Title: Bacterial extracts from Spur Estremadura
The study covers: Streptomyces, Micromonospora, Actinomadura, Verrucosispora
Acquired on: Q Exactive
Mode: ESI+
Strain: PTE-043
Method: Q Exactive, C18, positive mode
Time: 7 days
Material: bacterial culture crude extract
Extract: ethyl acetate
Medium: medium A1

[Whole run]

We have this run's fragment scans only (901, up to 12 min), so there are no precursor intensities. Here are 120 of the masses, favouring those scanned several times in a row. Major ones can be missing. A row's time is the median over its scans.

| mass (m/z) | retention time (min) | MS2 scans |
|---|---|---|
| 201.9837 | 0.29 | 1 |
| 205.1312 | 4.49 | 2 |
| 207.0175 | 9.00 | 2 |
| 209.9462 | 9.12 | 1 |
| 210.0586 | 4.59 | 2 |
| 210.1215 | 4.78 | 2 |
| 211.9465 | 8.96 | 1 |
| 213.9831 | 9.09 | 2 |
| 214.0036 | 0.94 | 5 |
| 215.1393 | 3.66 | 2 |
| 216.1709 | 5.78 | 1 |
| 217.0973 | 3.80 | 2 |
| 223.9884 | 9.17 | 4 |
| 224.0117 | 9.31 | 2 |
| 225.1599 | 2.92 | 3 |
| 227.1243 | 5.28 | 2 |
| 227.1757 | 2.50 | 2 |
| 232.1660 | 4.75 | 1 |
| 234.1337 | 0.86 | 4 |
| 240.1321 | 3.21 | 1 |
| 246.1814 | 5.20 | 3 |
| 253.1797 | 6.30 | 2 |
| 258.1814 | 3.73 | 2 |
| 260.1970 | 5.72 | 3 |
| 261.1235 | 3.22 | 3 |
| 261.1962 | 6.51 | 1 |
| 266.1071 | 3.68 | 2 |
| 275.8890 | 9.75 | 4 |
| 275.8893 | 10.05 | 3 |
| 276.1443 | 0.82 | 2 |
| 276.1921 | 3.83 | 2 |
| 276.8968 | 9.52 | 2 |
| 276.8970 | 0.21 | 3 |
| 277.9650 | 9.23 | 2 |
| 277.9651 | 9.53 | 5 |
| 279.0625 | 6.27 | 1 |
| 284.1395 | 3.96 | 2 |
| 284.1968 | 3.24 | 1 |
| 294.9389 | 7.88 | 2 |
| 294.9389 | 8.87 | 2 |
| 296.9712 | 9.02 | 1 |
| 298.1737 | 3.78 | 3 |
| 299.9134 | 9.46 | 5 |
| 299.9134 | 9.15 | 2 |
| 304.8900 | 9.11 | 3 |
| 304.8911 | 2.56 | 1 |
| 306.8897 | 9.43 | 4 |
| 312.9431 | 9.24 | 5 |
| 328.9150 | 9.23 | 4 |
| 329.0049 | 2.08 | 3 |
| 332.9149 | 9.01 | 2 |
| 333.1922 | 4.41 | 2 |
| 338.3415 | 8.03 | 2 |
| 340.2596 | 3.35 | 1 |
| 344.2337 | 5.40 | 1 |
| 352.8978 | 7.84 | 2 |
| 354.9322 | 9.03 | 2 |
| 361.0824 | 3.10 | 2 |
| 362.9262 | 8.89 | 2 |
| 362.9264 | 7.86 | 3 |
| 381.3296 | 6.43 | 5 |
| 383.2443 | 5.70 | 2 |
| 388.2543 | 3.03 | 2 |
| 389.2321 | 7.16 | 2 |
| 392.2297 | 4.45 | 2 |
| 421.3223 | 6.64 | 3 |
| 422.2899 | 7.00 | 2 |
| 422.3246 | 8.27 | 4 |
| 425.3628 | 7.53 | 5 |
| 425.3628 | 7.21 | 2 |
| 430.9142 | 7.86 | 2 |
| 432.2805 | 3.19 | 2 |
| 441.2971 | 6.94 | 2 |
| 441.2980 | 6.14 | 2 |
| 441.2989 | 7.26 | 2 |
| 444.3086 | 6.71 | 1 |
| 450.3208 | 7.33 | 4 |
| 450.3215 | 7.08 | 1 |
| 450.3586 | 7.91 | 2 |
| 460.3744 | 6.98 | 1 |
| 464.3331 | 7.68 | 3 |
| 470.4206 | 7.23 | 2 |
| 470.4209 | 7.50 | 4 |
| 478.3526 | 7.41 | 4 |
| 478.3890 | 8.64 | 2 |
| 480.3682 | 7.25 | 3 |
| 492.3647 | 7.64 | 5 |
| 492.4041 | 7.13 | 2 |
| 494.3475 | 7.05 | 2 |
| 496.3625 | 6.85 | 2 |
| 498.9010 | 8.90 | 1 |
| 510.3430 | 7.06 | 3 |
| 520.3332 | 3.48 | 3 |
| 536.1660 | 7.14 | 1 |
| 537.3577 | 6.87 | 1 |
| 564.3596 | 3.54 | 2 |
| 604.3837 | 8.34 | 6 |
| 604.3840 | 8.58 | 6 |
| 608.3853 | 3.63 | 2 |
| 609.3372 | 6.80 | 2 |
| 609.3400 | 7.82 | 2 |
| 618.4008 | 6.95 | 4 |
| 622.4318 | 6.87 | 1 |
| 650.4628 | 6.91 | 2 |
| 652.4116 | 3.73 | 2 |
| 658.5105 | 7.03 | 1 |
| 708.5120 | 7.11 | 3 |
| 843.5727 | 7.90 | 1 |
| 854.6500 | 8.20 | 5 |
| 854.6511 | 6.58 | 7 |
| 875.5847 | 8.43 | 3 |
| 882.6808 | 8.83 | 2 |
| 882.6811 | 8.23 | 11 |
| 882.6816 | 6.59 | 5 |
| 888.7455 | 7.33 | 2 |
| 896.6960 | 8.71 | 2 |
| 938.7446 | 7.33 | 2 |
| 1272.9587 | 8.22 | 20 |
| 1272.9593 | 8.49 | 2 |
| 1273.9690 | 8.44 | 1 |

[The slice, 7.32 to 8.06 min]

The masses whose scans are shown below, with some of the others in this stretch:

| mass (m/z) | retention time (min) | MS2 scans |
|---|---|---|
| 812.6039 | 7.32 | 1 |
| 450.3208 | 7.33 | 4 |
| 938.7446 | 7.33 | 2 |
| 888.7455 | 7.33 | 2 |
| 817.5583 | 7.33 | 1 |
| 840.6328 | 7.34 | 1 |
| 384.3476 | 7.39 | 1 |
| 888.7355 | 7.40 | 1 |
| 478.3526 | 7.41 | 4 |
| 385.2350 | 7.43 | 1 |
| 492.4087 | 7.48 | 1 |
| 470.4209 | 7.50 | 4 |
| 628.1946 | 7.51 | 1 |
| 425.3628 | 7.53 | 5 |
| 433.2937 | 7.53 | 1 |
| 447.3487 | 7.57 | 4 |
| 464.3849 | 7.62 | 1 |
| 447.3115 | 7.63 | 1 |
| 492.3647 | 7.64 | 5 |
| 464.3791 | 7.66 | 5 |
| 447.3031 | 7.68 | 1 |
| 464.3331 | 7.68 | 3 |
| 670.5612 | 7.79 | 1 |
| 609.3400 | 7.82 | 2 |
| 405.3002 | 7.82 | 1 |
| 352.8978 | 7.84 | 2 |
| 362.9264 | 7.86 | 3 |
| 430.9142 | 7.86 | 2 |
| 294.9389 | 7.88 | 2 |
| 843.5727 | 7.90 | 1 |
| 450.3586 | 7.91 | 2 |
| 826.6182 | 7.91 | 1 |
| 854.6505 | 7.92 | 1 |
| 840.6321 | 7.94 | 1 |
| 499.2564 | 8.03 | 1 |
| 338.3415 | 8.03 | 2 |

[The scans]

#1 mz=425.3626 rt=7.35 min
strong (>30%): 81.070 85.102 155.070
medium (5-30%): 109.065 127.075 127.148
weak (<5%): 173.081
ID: Assigned ions: 155.070 C8H11O3+, 85.102 C6H13+. [M+H]+ of C26H48O4, probably DINCH, CC(C)CCCCCCOC(=O)C1CCCCC1C(=O)OCCCCCCC(C)C.
Possible structures for C26H48O4 [M+H]+ (probability):
- DINCH, CC(C)CCCCCCOC(=O)C1CCCCC1C(=O)OCCCCCCC(C)C: 82%
- dinonyl cyclohexane-1,2-dicarboxylate, CCCCCCCCCOC(=O)C1CCCCC1C(=O)OCCCCCCCCC: 4%
- something else: 14%

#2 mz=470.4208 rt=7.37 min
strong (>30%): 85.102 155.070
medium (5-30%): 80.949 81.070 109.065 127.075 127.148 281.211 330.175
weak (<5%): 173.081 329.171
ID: Fragment formulas: 155.070 C8H11O3+, 127.075 C7H11O2+, 85.102 C6H13+, 81.070 C6H9+. Composition C28H56NO4+; not identified further. Likely class: Fatty Acyls.

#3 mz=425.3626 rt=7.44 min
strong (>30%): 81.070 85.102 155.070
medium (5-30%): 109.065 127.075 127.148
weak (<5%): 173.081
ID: Assigned ions: 155.070 C8H11O3+, 127.075 C7H11O2+, 85.102 C6H13+, 81.070 C6H9+. [M+H]+ of C26H48O4, probably DINCH, CC(C)CCCCCCOC(=O)C1CCCCC1C(=O)OCCCCCCC(C)C.
Possible structures for C26H48O4 [M+H]+ (probability):
- DINCH, CC(C)CCCCCCOC(=O)C1CCCCC1C(=O)OCCCCCCC(C)C: 82%
- dinonyl cyclohexane-1,2-dicarboxylate, CCCCCCCCCOC(=O)C1CCCCC1C(=O)OCCCCCCCCC: 4%
- something else: 14%

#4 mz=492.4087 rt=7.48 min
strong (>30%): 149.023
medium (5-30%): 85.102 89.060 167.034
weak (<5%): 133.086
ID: Fragments with one fitting formula: 89.060 C4H9O2+, 85.102 C6H13+. Tentative formulas, best first: C27H58NO4S+, score 0.67. Top candidate: [M+H]+ of C27H57NO4S.

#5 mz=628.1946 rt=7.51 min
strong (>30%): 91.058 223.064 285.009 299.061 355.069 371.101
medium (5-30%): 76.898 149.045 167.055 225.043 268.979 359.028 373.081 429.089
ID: Likely siloxane background ion.

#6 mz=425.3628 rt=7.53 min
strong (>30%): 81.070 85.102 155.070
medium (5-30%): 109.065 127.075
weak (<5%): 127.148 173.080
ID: Fragments: 155.070 C8H11O3+, 109.065 C7H9O+, 85.102 C6H13+, 81.070 C6H9+. [M+H]+ of C26H48O4, probably DINCH, CC(C)CCCCCCOC(=O)C1CCCCC1C(=O)OCCCCCCC(C)C. Likely class: Fatty Acyls.
Possible structures for C26H48O4 [M+H]+ (probability):
- DINCH, CC(C)CCCCCCOC(=O)C1CCCCC1C(=O)OCCCCCCC(C)C: 82%
- dinonyl cyclohexane-1,2-dicarboxylate, CCCCCCCCCOC(=O)C1CCCCC1C(=O)OCCCCCCCCC: 4%
- something else: 14%

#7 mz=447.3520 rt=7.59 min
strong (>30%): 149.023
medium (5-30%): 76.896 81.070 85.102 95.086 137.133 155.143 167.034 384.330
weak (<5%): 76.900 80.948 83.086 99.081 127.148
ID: Fragments with one fitting formula: 155.143 C10H19O+, 137.133 C10H17+, 95.086 C7H11+, 85.102 C6H13+, 81.070 C6H9+.

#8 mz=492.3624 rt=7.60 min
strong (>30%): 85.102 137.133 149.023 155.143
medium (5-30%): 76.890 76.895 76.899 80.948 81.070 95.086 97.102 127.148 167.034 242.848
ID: Fragments with one fitting formula: 137.133 C10H17+, 127.148 C9H19+, 95.086 C7H11+, 85.102 C6H13+, 81.070 C6H9+.

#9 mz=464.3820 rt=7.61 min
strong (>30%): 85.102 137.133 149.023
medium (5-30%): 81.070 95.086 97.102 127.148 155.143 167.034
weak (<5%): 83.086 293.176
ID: Fragments with one fitting formula: 137.133 C10H17+, 127.148 C9H19+, 95.086 C7H11+, 85.102 C6H13+, 81.070 C6H9+.

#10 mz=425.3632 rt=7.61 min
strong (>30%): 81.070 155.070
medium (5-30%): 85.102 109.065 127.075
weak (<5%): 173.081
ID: Assigned ions: 155.070 C8H11O3+, 81.070 C6H9+. [M+H]+ of C26H48O4, probably DINCH, CC(C)CCCCCCOC(=O)C1CCCCC1C(=O)OCCCCCCC(C)C. Likely class: Fatty Acyls.
Possible structures for C26H48O4 [M+H]+ (probability):
- DINCH, CC(C)CCCCCCOC(=O)C1CCCCC1C(=O)OCCCCCCC(C)C: 82%
- dinonyl cyclohexane-1,2-dicarboxylate, CCCCCCCCCOC(=O)C1CCCCC1C(=O)OCCCCCCCCC: 4%
- something else: 14%

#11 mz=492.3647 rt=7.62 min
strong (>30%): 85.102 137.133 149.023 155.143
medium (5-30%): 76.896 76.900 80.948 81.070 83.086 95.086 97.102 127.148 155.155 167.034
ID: Fragments with one fitting formula: 155.143 C10H19O+, 137.133 C10H17+, 127.148 C9H19+, 95.086 C7H11+, 85.102 C6H13+.

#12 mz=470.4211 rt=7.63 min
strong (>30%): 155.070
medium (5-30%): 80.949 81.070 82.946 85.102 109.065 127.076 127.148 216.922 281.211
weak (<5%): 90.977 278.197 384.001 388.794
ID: Likely formula C28H52O4 ([M+NH4]+, ion C28H56NO4+).
Possible structures for C28H52O4 [M+NH4]+ (probability):
- CC(C)CCCCCCCCOC(=O)C1CCCCC1C(=O)OCCCCCCC(C)C: 21%
- bis(8-methylnonyl) cyclohexane-1,2-dicarboxylate, CC(C)CCCCCCCOC(=O)C1CCCCC1C(=O)OCCCCCCCC(C)C: 11%
- 1-O-nonyl 2-O-undecyl cyclohexane-1,2-dicarboxylate, CCCCCCCCCCCOC(=O)C1CCCCC1C(=O)OCCCCCCCCC: 5%
- CCCCCCCCCCCOC(=O)C1CCCCC1C(=O)OCCCCCCC(C)C: 4%
- something else: 59%

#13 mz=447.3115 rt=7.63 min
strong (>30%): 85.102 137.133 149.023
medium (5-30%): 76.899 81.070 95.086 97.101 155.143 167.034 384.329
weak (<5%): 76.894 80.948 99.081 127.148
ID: Likely formula C27H42O5 ([M+H]+, ion C27H43O5+).

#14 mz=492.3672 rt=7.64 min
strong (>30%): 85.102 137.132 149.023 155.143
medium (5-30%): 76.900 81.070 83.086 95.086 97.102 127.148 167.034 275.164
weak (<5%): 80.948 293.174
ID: Fragments with one fitting formula: 137.132 C10H17+, 127.148 C9H19+, 95.086 C7H11+, 85.102 C6H13+, 81.070 C6H9+.

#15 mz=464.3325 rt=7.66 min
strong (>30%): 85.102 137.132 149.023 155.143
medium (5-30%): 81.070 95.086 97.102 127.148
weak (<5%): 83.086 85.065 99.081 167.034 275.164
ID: Fragments with one fitting formula: 137.132 C10H17+, 127.148 C9H19+, 95.086 C7H11+, 85.102 C6H13+, 81.070 C6H9+.

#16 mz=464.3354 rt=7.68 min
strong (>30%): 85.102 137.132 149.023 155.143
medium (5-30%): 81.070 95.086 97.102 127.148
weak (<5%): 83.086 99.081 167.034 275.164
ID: Fragments with one fitting formula: 137.132 C10H17+, 127.148 C9H19+, 95.086 C7H11+, 85.102 C6H13+, 81.070 C6H9+.

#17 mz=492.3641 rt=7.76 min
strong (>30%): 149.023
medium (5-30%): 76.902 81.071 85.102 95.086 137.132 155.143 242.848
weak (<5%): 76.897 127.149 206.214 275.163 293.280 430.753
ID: Fragments with one fitting formula: 137.132 C10H17+, 95.086 C7H11+, 85.102 C6H13+, 81.071 C6H9+.

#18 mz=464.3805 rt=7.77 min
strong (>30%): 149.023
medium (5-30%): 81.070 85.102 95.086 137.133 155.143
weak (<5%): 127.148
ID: Fragments with one fitting formula: 137.133 C10H17+, 95.086 C7H11+, 85.102 C6H13+, 81.070 C6H9+.

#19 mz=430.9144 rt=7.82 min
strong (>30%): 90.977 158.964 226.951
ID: Likely salt cluster ion.

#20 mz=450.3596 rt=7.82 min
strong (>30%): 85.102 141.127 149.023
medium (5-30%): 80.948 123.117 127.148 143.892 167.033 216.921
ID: Ion formula probably C27H48NO4+. A better scan would help confirm this.

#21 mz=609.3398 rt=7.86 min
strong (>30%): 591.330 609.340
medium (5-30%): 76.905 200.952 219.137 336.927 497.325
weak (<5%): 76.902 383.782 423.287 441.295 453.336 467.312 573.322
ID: Fragments: 591.330 C34H48NaO7+, 467.312 C28H44NaO4+, 423.287 C26H40NaO3+, 219.137 C14H19O2+. Likely formula C34H50O8 ([M+Na]+, ion C34H50NaO8+).
Possible structures for C34H50O8 [M+Na]+ (probability):
- Tetronomycin, C=C1OC(=O)C(C(=O)C(C)C2C(C)CCCC2C=C(CO)C2OC(C=CCC3CCC(C(C)OC)O3)CCC2C)=C1O: 24%
- CCC(C)C1OC2(CCC1C)CC1CC(CC(O)C(C)=CC(C)C=CC=C3COC4C(O)C(C)=CC(C(=O)O1)C34O)O2: 4%
- something else: 72%

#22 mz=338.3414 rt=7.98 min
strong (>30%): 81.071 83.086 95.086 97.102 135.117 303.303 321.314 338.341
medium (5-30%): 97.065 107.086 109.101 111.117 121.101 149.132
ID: Assigned ions: 97.102 C7H13+, 83.086 C6H11+. Likely formula C22H43NO ([M+H]+, ion C22H44NO+).

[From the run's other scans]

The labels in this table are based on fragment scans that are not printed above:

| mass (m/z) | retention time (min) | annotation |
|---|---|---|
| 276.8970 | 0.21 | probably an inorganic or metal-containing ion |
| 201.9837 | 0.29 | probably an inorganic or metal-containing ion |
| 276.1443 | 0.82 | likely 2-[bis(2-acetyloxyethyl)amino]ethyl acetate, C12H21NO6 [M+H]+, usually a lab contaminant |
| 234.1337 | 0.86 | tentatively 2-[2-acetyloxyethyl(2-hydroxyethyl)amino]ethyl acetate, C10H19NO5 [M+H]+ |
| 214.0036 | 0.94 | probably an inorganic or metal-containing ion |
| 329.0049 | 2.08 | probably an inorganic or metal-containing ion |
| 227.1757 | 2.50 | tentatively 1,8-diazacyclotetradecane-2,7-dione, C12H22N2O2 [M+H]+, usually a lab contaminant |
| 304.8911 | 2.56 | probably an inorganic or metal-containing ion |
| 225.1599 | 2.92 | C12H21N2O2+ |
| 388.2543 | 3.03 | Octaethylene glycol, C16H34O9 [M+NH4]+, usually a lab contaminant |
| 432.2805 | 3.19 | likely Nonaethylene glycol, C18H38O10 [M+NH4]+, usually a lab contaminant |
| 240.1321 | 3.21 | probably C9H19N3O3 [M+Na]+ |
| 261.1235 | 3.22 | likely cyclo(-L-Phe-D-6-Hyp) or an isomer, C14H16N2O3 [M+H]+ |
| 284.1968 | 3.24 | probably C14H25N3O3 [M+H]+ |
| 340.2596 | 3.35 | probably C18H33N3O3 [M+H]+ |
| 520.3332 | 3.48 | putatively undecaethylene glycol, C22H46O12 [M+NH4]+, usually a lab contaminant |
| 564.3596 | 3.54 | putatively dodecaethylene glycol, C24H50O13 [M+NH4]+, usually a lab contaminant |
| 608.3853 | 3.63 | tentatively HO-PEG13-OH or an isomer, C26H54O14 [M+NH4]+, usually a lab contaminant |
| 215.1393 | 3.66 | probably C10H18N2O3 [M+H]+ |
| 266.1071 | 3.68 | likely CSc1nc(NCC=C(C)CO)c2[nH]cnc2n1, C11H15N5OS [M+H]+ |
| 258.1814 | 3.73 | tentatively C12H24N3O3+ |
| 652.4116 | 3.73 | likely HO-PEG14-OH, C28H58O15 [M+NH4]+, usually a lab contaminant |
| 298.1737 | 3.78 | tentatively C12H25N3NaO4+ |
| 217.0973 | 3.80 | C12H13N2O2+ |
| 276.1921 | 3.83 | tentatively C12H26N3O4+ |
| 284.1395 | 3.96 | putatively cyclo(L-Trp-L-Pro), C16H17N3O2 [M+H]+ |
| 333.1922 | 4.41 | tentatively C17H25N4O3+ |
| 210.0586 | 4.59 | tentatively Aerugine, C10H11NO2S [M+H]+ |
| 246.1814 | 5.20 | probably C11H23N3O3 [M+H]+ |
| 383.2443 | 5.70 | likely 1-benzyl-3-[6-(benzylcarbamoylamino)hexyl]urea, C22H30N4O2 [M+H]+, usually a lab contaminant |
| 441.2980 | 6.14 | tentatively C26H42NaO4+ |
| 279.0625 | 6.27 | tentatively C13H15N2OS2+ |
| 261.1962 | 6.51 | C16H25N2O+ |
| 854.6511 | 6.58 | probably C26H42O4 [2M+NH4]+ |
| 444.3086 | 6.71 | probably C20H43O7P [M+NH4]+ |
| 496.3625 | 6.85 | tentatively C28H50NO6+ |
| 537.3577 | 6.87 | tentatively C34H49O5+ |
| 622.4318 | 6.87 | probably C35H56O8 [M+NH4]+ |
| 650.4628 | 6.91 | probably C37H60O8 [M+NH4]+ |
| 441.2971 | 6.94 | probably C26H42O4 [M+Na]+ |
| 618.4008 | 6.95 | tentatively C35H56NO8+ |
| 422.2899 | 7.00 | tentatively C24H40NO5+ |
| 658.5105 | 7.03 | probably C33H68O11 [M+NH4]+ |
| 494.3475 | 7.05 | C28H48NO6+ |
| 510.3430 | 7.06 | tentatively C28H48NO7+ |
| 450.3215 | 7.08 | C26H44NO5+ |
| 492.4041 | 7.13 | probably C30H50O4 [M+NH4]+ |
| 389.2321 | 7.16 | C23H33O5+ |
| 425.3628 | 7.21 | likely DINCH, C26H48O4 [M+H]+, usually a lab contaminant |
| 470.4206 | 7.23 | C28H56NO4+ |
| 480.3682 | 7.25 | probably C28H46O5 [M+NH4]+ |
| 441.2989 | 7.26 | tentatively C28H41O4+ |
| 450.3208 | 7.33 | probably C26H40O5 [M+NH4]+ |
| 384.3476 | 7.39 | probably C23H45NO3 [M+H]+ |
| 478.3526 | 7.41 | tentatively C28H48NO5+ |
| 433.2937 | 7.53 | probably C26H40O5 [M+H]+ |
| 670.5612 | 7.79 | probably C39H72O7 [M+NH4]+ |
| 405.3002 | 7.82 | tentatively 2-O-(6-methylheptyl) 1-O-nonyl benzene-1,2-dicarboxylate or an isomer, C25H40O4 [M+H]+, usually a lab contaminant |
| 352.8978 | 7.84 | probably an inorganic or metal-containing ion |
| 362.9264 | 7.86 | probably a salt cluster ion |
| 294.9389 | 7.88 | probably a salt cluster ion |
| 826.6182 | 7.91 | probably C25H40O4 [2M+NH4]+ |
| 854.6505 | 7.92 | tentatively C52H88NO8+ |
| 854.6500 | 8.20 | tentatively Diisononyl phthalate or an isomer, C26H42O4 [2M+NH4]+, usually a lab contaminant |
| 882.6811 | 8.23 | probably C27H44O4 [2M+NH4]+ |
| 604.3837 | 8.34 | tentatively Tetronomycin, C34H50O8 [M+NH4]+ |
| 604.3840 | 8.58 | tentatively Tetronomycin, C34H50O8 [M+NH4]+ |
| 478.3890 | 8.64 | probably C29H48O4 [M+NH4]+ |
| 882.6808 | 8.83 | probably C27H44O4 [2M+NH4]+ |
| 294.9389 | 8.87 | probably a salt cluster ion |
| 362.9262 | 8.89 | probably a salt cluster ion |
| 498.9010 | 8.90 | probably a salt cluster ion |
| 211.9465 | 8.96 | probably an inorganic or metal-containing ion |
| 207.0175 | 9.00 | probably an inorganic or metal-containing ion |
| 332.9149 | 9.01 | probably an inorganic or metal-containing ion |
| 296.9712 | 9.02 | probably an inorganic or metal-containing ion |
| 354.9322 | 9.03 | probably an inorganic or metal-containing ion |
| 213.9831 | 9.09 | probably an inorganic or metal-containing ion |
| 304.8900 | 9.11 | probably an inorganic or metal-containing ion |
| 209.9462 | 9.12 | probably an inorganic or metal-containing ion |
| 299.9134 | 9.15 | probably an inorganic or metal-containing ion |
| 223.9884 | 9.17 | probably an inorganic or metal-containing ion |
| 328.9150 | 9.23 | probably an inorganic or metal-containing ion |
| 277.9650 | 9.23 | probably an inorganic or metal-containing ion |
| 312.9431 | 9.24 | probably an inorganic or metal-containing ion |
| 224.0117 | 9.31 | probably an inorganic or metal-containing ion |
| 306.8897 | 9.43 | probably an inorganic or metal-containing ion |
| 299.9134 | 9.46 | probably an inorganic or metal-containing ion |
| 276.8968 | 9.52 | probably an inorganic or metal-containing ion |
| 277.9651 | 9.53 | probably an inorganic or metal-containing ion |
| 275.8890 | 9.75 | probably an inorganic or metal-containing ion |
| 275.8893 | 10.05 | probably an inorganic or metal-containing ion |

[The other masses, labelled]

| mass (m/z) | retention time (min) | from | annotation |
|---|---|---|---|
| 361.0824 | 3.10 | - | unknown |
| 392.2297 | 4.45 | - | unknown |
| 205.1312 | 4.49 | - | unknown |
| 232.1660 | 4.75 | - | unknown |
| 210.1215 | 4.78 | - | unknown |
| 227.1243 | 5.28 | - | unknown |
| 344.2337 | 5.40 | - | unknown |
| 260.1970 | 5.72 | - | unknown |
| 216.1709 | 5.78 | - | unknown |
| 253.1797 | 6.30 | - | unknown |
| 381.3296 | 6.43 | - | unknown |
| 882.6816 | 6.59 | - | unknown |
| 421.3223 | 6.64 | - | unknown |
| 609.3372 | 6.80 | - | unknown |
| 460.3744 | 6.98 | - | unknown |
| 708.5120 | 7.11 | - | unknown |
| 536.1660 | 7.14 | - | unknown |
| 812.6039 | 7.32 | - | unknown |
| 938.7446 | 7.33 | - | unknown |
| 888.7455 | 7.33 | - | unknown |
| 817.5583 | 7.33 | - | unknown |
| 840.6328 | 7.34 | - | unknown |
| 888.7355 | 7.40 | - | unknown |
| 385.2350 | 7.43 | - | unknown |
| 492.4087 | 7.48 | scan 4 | unknown |
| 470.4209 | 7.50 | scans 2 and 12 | probably C28H52O4 [M+NH4]+ |
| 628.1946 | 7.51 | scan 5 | probably a siloxane background ion |
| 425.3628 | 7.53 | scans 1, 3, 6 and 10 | likely DINCH, C26H48O4 [M+H]+, usually a lab contaminant |
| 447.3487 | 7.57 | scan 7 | unknown |
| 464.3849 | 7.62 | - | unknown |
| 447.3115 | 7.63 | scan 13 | probably C27H42O5 [M+H]+ |
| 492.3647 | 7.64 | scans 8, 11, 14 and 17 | unknown |
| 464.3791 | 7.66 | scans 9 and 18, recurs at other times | unknown (perhaps background, or a peak's tail) |
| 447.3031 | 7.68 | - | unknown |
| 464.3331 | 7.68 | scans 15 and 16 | unknown |
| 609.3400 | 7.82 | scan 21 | probably C34H50O8 [M+Na]+ |
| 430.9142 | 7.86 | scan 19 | probably a salt cluster ion |
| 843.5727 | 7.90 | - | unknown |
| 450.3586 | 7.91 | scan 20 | tentatively C27H48NO4+ |
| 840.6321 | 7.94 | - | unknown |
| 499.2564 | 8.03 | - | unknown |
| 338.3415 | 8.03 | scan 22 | probably C22H43NO [M+H]+ |
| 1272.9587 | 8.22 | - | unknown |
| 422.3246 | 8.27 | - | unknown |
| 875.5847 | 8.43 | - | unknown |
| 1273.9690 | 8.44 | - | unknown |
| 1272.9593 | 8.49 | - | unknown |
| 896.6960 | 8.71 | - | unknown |